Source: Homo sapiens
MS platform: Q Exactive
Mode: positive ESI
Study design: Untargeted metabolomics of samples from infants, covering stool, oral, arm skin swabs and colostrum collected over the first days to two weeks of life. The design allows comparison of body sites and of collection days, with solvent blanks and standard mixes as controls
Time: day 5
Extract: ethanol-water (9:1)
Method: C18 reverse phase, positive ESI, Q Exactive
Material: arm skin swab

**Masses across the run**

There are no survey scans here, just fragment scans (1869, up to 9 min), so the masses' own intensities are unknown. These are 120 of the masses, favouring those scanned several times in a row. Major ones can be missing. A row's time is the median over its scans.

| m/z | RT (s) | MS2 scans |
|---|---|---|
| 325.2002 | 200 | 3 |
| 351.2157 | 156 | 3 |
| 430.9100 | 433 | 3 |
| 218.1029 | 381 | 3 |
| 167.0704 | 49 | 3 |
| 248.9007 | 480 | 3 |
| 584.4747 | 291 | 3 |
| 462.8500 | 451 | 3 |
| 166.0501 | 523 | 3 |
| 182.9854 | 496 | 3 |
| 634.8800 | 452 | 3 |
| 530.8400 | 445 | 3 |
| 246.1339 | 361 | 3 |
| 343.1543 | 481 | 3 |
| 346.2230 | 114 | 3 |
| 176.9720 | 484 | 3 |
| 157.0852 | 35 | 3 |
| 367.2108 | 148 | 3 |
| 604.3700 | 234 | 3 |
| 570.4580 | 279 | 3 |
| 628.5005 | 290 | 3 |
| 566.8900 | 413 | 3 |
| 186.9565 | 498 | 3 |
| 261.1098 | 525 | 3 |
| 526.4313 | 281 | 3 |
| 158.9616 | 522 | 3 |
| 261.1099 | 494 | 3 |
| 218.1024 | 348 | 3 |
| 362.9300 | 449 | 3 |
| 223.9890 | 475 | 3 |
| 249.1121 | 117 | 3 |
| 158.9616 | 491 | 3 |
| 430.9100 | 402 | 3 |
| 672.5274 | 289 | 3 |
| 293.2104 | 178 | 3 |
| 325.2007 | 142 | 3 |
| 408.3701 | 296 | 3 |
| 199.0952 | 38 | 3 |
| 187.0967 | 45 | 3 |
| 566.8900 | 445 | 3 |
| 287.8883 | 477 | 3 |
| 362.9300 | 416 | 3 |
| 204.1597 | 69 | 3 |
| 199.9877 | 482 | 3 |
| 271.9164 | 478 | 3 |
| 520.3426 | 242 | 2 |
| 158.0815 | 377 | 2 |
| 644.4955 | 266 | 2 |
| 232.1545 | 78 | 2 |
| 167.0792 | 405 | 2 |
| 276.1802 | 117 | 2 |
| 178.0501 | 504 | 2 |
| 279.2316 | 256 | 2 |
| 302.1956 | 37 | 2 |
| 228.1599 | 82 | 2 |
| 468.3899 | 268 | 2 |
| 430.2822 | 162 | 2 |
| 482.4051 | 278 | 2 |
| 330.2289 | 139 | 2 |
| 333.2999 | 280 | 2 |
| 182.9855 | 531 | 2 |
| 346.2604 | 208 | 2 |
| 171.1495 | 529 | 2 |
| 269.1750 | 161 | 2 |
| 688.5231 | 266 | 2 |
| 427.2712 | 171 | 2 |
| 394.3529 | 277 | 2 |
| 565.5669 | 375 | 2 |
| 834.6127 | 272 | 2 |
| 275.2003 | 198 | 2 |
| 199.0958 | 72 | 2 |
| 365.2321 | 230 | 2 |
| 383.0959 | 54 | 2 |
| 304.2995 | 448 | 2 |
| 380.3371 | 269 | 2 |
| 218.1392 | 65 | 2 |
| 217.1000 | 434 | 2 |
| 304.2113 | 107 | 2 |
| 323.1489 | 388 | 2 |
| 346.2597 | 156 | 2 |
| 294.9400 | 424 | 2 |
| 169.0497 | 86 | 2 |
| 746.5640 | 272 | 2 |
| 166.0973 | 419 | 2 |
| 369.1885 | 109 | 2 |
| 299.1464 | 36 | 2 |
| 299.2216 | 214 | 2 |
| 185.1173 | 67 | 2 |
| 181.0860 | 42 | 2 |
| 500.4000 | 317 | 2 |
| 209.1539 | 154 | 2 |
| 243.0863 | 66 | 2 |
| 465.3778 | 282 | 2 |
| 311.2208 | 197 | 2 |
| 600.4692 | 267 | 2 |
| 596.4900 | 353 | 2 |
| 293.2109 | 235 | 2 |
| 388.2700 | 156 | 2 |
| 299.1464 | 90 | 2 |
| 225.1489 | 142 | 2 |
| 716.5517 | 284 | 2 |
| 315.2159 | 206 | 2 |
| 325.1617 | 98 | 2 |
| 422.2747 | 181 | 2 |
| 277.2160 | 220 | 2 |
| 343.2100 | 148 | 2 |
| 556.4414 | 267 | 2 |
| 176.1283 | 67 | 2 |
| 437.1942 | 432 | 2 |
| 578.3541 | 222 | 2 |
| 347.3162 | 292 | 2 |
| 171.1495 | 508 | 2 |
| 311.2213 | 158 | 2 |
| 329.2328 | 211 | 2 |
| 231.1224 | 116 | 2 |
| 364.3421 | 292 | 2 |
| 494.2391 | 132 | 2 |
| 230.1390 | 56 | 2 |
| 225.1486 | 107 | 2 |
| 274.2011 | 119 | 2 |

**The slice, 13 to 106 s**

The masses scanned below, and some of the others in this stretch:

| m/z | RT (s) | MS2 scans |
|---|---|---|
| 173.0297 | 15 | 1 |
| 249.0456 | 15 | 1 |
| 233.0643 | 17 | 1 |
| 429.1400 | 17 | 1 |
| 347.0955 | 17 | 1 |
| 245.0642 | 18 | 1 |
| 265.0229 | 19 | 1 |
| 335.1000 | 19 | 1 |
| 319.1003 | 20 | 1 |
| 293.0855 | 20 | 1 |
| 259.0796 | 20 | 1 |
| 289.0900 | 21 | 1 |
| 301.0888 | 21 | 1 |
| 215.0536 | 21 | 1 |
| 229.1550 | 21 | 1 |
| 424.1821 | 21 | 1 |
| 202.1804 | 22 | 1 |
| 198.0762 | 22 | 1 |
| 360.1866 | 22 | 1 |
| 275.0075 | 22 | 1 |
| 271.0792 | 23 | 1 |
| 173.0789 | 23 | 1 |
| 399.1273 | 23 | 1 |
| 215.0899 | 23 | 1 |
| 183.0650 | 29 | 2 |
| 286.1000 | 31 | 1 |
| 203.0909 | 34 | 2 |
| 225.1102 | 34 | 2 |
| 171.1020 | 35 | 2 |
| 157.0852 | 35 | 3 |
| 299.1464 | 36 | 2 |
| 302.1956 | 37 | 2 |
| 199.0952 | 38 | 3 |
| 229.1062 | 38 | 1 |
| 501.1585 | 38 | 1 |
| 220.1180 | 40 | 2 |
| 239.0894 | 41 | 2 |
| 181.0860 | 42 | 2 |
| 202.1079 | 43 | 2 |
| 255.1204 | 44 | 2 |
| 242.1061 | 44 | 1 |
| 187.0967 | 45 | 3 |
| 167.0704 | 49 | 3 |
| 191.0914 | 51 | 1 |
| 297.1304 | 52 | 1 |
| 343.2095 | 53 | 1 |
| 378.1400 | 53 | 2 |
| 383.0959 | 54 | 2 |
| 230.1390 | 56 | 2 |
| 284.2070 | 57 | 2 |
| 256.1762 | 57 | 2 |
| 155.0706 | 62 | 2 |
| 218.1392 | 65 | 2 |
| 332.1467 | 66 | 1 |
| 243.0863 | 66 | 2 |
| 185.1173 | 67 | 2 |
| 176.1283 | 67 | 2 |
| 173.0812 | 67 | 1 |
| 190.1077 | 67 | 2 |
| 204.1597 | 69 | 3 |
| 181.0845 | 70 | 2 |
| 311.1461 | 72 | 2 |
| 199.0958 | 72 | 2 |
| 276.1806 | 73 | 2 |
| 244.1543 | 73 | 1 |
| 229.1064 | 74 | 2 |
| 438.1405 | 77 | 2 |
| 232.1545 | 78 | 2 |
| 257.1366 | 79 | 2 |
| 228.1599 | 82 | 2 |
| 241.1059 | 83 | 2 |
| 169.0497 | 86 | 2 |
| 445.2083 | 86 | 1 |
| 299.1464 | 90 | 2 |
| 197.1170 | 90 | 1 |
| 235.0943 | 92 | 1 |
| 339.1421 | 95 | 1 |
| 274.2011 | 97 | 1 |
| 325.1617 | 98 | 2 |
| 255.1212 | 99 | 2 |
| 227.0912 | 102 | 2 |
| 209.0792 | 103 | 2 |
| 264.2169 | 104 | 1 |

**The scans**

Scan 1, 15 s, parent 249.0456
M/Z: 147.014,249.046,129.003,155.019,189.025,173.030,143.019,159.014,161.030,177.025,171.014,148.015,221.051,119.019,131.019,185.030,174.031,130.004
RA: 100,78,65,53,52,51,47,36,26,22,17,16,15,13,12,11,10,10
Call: Losses from the precursor: CO to 221.051, C2H4O2 to 189.025, CH2O2 + H2O to 185.030.

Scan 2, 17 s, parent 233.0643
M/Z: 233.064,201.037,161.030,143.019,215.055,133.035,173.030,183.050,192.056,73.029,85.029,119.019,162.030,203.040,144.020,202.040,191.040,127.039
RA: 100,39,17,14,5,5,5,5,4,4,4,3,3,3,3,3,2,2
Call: Ion C7H14NaO7+, likely [M+Na]+ of C7H14O7; structure open.
Peak assignments: 73.029 C3H5O2+ (C4H9NaO5 lost) | 85.029 C4H5O2+ | 127.039 C6H7O3+ | 183.050 C5H11O7+ (C2H3Na lost) | 201.037 C6H10NaO6+ (CH4O lost) | 233.064 precursor

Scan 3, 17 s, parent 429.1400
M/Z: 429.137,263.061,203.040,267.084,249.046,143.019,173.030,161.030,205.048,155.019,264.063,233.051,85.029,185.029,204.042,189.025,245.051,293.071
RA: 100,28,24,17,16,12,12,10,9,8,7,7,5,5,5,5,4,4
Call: Tentative composition C19H25O11+. A better scan would help confirm this.
Peak assignments: 85.029 C4H5O2+ | 185.029 C4H9O8+ | 245.051 C6H13O10+ (C13H12O lost) | 263.061 C6H15O11+ (C13H10 lost) | 429.137 precursor

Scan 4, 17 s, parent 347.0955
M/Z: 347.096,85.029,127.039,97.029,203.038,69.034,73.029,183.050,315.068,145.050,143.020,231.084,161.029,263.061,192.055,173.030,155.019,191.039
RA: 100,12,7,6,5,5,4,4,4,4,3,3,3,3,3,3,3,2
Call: Tentative composition C12H20NaO10+. A better scan would help confirm this.
Peak assignments: 69.034 C4H5O+ | 73.029 C3H5O2+ | 85.029 C4H5O2+ | 97.029 C5H5O2+ | 127.039 C6H7O3+ | 145.050 C6H9O4+ | 183.050 C5H11O7+ (C7H9NaO3 lost) | 231.084 C8H16NaO6+ (C4H4O4 lost) | 315.068 C11H16NaO9+ (CH4O lost) | 347.096 precursor

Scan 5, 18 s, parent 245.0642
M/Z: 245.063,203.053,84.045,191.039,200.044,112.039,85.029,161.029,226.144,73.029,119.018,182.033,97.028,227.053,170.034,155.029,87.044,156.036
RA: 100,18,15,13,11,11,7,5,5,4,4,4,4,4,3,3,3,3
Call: Losses from the precursor: H2O to 227.053, C2H2O to 203.053. Small ions: 112.039 C5H6NO2+, 87.044 C4H7O2+, 85.029 C4H5O2+, 84.045 C4H6NO+, 73.029 C3H5O2+. Often a marker: 84.045 (glutamate or glutamine fragment); isomers are possible.

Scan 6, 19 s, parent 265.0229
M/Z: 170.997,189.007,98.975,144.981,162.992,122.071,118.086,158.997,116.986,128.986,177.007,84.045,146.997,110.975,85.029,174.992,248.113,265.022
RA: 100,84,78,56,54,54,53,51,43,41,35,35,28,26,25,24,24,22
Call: Likely calcium adduct ion: CaC7H13O8+.

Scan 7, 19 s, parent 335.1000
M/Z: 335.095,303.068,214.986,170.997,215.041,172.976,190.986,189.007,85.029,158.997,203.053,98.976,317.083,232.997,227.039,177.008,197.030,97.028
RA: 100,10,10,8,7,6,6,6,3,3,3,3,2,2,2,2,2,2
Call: Small ions: 85.029 C4H5O2+.

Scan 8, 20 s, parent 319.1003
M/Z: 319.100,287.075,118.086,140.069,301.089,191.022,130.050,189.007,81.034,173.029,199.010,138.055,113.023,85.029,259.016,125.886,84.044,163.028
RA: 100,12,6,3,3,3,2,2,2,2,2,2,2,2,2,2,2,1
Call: Tentative composition C11H20NaO9+. A better scan would help confirm this.

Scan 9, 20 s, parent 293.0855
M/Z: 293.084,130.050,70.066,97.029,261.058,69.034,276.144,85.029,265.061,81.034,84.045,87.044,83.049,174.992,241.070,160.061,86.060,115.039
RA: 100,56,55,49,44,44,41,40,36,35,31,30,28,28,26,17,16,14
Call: Small ions: 130.050 C5H8NO3+, 115.039 C5H7O3+, 97.029 C5H5O2+, 87.044 C4H7O2+, 86.060 C4H8NO+, 85.029 C4H5O2+, 84.045 C4H6NO+, 83.049 C5H7O+, 81.034 C5H5O+, 70.066 C4H8N+, 69.034 C4H5O+. Often a marker: 84.045 (glutamate or glutamine fragment), 70.066 (proline immonium); isomers are possible. Candidate ion formulas, none certain: C10H14N4NaO5+, score 0.10.

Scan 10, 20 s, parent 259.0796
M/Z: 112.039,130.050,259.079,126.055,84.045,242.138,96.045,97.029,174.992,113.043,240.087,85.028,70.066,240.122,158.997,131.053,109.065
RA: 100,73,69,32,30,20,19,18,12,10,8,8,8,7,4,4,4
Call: Small ions: 130.050 C5H8NO3+, 126.055 C6H8NO2+, 112.039 C5H6NO2+, 97.029 C5H5O2+, 96.045 C5H6NO+, 85.028 C4H5O2+, 84.045 C4H6NO+, 70.066 C4H8N+. Often a marker: 84.045 (glutamate or glutamine fragment); isomers are possible.

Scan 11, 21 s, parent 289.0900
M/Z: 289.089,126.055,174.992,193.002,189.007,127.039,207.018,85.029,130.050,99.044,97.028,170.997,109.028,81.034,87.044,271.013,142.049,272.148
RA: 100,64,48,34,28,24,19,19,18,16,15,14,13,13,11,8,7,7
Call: Small ions: 142.049 C6H8NO3+, 130.050 C5H8NO3+, 127.039 C6H7O3+, 99.044 C5H7O2+, 87.044 C4H7O2+, 85.029 C4H5O2+, 81.034 C5H5O+.

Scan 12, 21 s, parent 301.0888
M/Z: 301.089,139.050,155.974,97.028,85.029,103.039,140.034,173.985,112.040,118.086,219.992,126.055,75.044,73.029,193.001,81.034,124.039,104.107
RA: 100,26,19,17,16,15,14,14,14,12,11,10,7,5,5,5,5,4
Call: Small ions: 118.086 C5H12NO2+, 103.039 C4H7O3+, 85.029 C4H5O2+, 81.034 C5H5O+, 75.044 C3H7O2+, 73.029 C3H5O2+.

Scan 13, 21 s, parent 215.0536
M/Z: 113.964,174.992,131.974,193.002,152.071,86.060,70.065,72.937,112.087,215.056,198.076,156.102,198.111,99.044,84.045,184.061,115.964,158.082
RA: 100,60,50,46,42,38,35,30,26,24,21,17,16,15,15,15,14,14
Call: Small ions: 99.044 C5H7O2+, 84.045 C4H6NO+. Often a marker: 84.045 (glutamate or glutamine fragment); isomers are possible.

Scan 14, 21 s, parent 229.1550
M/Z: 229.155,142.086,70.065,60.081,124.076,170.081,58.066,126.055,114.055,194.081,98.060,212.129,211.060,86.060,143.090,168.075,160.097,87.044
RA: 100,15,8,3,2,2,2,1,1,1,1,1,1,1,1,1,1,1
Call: [M]+ of C11H21N2O3, probably Tmap, CC(C(=O)N1CCCC1C(=O)[O-])[N+](C)(C)C.
Structure candidates for C11H20N2O3 [M]+, most likely first: Tmap, CC(C(=O)N1CCCC1C(=O)[O-])[N+](C)(C)C 0.78 | other 0.22
Peak assignments: 58.066 C3H8N+ (C8H13NO3 lost) | 60.081 C3H10N+ protonated trimethylamine | 70.065 C4H8N+ pyrrolinium (proline/pyrrolidine immonium) | 86.060 C4H8NO+ (C7H13NO2 lost) | 87.044 C4H7O2+ (C7H14N2O lost) | 98.060 C5H8NO+ (C6H13NO2 lost) | 114.055 C5H8NO2+ (C6H13NO lost) | 124.076 C7H10NO+ (C4H11NO2 lost) | 126.055 C6H8NO2+ (C5H13NO lost) | 142.086 C7H12NO2+ (C4H9NO lost) | 160.097 C7H14NO3+ (C4H7N lost) | 170.081 C8H12NO3+ (C3H9N lost) | 212.129 C11H18NO3+ (NH3 lost) | 229.155 precursor

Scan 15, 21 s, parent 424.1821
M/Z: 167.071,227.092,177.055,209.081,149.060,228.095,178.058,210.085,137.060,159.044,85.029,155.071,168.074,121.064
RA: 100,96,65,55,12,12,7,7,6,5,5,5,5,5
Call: Ion C17H30NO11+, likely [M+NH4]+ of C17H26O11; structure open.
Structure candidates for C17H26O11 [M+NH4]+, most likely first: COc1cc(C(O)C(O)CO)cc(OC)c1OC1OC(CO)C(O)C(O)C1O 0.15 | COc1cc(C(O)C(CO)OC2OC(CO)C(O)C(O)C2O)cc(OC)c1O 0.13 | COc1cc(C(OC2OC(CO)C(O)C(O)C2O)C(O)CO)cc(OC)c1O 0.12 | COc1cc(C(O)C(O)COC2OC(CO)C(O)C(O)C2O)cc(OC)c1O 0.03 | other 0.57
Peak assignments: 85.029 C4H5O2+ | 121.064 C8H9O+ | 137.060 C8H9O2+ | 149.060 C9H9O2+ | 155.071 C8H11O3+ | 159.044 C10H7O2+ | 167.071 C9H11O3+ | 177.055 C10H9O3+ | 209.081 C11H13O4+ | 227.092 C11H15O5+ (C6H15NO6 lost)

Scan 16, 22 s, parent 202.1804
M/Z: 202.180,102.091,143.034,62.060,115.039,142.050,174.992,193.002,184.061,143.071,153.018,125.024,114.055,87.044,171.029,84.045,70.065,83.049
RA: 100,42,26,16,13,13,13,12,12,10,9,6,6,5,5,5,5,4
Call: Ion C11H24NO2+, likely [M+H]+ of C11H23NO2; structure open.

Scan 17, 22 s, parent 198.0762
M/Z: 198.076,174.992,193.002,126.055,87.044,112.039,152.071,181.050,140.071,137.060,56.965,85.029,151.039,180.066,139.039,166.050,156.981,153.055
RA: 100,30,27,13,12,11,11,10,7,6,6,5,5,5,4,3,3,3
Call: Likely calcium adduct ion: CaC3H16N3O4+.

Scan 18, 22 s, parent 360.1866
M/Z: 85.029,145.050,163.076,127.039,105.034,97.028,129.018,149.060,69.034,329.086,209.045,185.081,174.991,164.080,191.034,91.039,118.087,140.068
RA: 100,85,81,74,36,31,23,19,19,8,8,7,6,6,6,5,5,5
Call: Ion C13H30NO10+, likely [M+NH4]+ of C13H26O10; structure open. A better scan would help confirm this.
Peak assignments: 69.034 C4H5O+ | 85.029 C4H5O2+ | 91.039 C3H7O3+ | 97.028 C5H5O2+ | 105.034 C7H5O+ | 127.039 C6H7O3+ | 129.018 C5H5O4+ | 145.050 C6H9O4+ | 149.060 C9H9O2+ | 163.076 C10H11O2+ | 185.081 C9H13O4+ | 191.034 C10H7O4+

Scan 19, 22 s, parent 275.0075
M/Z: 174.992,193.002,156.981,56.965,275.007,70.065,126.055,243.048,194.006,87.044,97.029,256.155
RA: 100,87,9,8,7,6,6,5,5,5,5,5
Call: Reads as metal adduct ion.

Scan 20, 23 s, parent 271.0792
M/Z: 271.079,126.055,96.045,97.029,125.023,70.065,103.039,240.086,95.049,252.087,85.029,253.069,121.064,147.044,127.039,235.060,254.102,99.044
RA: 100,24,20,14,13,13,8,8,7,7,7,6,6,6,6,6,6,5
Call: Losses from the precursor: H2O to 253.069. Small ions: 103.039 C4H7O3+, 85.029 C4H5O2+, 70.065 C4H8N+. Often a marker: 70.065 (proline immonium); isomers are possible.

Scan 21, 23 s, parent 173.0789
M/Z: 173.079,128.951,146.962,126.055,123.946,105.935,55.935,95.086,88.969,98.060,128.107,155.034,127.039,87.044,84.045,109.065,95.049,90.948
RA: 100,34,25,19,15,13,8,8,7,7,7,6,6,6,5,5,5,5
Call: Tentative composition C6H14NaO4+. A better scan would help confirm this. Much of the strong signal is not assigned to this ion.

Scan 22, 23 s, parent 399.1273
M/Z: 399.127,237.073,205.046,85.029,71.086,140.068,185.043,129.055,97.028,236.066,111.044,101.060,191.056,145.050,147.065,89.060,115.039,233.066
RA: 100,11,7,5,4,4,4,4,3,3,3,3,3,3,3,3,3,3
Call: Ion C16H24NaO10+, likely [M+Na]+ of C16H24O10; structure open.
Peak assignments: 71.086 C5H11+ | 85.029 C4H5O2+ | 89.060 C4H9O2+ | 97.028 C5H5O2+ | 101.060 C5H9O2+ | 111.044 C6H7O2+ | 115.039 C5H7O3+ | 129.055 C6H9O3+ | 145.050 C6H9O4+ | 147.065 C6H11O4+ | 185.043 C6H10NaO5+ | 191.056 C7H11O6+ | 205.046 C9H10NaO4+ (C7H14O6 lost) | 233.066 C9H13O7+ (C7H11NaO3 lost) | 236.066 C10H13NaO5+• | 237.073 C10H14NaO5+ (C6H10O5 lost) | 399.127 precursor

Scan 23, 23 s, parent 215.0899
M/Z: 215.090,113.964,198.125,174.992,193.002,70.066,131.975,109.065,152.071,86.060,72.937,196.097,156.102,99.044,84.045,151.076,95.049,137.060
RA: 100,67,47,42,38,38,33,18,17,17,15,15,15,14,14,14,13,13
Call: Small ions: 109.065 C7H9O+, 99.044 C5H7O2+, 86.060 C4H8NO+, 84.045 C4H6NO+, 70.066 C4H8N+. Often a marker: 84.045 (glutamate or glutamine fragment), 70.066 (proline immonium); isomers are possible.

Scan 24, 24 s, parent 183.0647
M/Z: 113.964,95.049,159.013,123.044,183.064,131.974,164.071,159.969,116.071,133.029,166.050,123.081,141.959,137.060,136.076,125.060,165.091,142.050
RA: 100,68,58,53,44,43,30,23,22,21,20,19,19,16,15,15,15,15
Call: Ion formula C9H11O4+; adduct and structure open. A better scan would help confirm this. Much of the strong signal is not assigned to this ion.

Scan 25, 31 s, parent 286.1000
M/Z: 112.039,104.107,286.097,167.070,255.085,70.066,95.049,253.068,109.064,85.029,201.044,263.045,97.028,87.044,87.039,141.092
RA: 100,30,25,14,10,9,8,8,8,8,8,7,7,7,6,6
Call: Small ions: 112.039 C5H6NO2+, 104.107 C5H14NO+, 87.044 C4H7O2+, 85.029 C4H5O2+, 70.066 C4H8N+. Often a marker: 104.107 (choline); isomers are possible.

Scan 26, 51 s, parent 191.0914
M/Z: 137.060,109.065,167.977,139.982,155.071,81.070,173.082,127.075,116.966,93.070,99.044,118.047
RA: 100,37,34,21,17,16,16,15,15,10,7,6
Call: Ion C8H15O5+, likely [M+H]+ of C8H14O5; structure open.
Peak assignments: 81.070 C6H9+ (C2H6O5 lost) | 93.070 C7H9+ | 99.044 C5H7O2+ (C3H8O3 lost) | 109.065 C7H9O+ | 127.075 C7H11O2+ (CH2O2 + H2O lost) | 137.060 C8H9O2+ (3 H2O lost) | 155.071 C8H11O3+ (2 H2O lost) | 173.082 C8H13O4+ (H2O lost)

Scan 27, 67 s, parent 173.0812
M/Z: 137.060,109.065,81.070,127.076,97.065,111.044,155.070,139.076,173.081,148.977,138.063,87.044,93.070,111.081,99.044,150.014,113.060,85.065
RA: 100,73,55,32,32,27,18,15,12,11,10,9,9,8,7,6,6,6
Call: Level 3: related to the [M+H]+ ion of Terrein, CC=CC1=CC(=O)C(O)C1O, with +H2O (+18.0106 Da). That gives C8H13O4+. The scaffold is a hypothesis.
Peak assignments: 81.070 C6H9+ (C2H4O4 lost) | 93.070 C7H9+ (CH4O4 lost) | 97.065 C6H9O+ (C2H4O3 lost) | 109.065 C7H9O+ (CH2O2 + H2O lost) | 111.044 C6H7O2+ (C2H6O2 lost) | 111.081 C7H11O+ (CH2O3 lost) | 113.060 C6H9O2+ (C2H4O2 lost) | 127.076 C7H11O2+ (CH2O2 lost) | 137.060 C8H9O2+ (2 H2O lost) | 155.070 C8H11O3+ (H2O lost) | 173.081 precursor

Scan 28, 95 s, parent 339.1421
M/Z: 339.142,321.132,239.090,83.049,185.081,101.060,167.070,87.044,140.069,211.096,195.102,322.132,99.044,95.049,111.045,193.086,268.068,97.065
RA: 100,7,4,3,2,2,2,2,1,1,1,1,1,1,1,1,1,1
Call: Ion C15H24NaO7+, likely [M+Na]+ of C15H24O7; structure open.
Peak assignments: 83.049 C5H7O+ | 87.044 C4H7O2+ | 95.049 C6H7O+ | 97.065 C6H9O+ | 99.044 C5H7O2+ | 101.060 C5H9O2+ | 111.045 C6H7O2+ | 167.070 C9H11O3+ (C6H13NaO4 lost) | 185.081 C9H13O4+ (C6H11NaO3 lost) | 193.086 C11H13O3+ | 195.102 C11H15O3+ (C4H9NaO4 lost) | 211.096 C11H15O4+ (C4H9NaO3 lost) | 239.090 C10H16NaO5+ (C5H8O2 lost) | 321.132 C15H22NaO6+ (H2O lost) | 339.142 precursor

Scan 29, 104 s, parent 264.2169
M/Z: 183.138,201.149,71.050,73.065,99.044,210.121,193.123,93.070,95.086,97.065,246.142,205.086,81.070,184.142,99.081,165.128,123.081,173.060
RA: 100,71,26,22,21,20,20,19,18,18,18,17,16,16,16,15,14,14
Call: Ion formula C13H30NO4+; adduct and structure open.
Peak assignments: 71.050 C4H7O+ | 73.065 C4H9O+ (C9H21NO3 lost) | 81.070 C6H9+ | 93.070 C7H9+ | 95.086 C7H11+ | 97.065 C6H9O+ | 99.044 C5H7O2+ | 99.081 C6H11O+ | 165.128 C11H17O+ | 183.138 C11H19O2+ | 201.149 C11H21O3+

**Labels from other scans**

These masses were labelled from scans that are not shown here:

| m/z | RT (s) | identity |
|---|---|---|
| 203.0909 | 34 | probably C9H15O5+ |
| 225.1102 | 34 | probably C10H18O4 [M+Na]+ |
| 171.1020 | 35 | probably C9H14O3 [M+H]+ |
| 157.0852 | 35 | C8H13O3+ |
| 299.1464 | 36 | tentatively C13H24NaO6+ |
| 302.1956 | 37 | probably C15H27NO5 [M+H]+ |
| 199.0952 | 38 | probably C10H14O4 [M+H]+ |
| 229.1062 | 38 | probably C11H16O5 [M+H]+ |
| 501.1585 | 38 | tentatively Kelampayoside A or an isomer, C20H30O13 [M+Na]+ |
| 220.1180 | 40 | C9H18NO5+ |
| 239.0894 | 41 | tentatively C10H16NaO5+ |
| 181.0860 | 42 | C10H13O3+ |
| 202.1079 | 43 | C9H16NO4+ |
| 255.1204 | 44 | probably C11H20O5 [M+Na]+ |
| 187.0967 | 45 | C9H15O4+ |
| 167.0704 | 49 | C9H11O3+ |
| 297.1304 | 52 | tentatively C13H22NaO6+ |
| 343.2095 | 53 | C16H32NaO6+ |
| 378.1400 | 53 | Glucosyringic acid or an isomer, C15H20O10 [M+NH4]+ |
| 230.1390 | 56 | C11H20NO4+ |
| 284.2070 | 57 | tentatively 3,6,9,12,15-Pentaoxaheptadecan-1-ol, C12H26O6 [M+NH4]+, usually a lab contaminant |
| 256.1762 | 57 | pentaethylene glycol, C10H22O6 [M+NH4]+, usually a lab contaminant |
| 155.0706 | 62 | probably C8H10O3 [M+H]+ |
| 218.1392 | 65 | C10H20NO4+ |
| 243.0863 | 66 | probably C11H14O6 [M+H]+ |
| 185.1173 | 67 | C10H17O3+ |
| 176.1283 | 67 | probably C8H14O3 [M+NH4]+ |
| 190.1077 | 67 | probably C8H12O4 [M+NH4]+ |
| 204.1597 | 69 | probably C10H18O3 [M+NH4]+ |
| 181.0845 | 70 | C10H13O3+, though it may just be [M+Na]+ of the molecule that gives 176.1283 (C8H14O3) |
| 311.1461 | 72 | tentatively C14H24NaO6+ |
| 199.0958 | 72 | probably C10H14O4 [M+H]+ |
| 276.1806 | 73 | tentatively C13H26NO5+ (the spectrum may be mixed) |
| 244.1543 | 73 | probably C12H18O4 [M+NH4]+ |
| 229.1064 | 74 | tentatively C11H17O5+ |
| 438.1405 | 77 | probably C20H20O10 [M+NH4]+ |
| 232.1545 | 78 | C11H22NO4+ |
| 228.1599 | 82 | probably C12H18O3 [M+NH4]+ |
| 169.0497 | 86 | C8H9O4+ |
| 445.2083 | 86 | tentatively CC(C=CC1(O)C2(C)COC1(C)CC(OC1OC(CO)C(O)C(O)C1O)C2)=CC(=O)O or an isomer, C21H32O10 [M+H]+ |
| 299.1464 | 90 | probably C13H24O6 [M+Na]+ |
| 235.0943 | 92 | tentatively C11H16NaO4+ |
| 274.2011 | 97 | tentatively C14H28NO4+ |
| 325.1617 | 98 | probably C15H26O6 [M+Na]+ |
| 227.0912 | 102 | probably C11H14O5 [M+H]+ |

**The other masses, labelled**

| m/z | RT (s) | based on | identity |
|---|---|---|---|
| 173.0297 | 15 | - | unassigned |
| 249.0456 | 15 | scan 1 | unassigned |
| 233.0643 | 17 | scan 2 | probably C7H14O7 [M+Na]+ |
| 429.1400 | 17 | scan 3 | tentatively C19H25O11+ |
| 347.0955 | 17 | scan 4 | tentatively C12H20NaO10+ |
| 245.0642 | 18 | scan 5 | unassigned |
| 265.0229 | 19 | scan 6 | probably a calcium adduct ion |
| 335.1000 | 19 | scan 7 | unassigned |
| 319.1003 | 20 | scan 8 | tentatively C11H20NaO9+ |
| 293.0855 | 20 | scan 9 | unassigned |
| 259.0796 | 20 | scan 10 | unassigned |
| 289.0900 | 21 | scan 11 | unassigned |
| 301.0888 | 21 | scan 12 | unassigned |
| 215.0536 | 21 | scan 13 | unassigned |
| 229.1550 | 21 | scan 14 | likely Tmap, C11H21N2O3 [M]+ |
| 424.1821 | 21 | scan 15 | probably C17H26O11 [M+NH4]+ |
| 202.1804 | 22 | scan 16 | probably C11H23NO2 [M+H]+ |
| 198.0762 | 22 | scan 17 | probably a calcium adduct ion |
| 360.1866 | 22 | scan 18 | probably C13H26O10 [M+NH4]+ |
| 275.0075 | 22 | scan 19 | probably a metal adduct ion |
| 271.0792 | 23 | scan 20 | unassigned |
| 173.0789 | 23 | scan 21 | tentatively C6H14NaO4+ (the spectrum may be mixed) |
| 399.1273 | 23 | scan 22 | probably C16H24O10 [M+Na]+ |
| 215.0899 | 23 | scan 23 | unassigned |
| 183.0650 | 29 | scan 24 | probably C9H11O4+ (the spectrum may be mixed) |
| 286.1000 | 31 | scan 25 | unassigned |
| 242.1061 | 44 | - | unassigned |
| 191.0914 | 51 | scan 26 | probably C8H14O5 [M+H]+ |
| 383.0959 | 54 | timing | probably [M+Na]+ of the molecule that gives 378.1400 (Glucosyringic acid or an isomer) |
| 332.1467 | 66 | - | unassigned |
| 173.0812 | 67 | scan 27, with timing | probably [M+H]+ of the molecule that gives 190.1077 (C8H12O4) |
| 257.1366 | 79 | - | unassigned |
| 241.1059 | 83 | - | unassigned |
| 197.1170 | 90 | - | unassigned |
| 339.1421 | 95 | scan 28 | probably C15H24O7 [M+Na]+ |
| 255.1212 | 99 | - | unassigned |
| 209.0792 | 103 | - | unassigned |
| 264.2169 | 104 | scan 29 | C13H30NO4+ |

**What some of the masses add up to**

- At 53 s, 2 masses probably come from one molecule, Glucosyringic acid or an isomer (C15H20O10): 378.1400 [M+NH4]+ and 383.0959 [M+Na]+.
- At 67 s, 2 masses probably come from one molecule, C8H12O4: 190.1077 [M+NH4]+ and 173.0812 [M+H]+.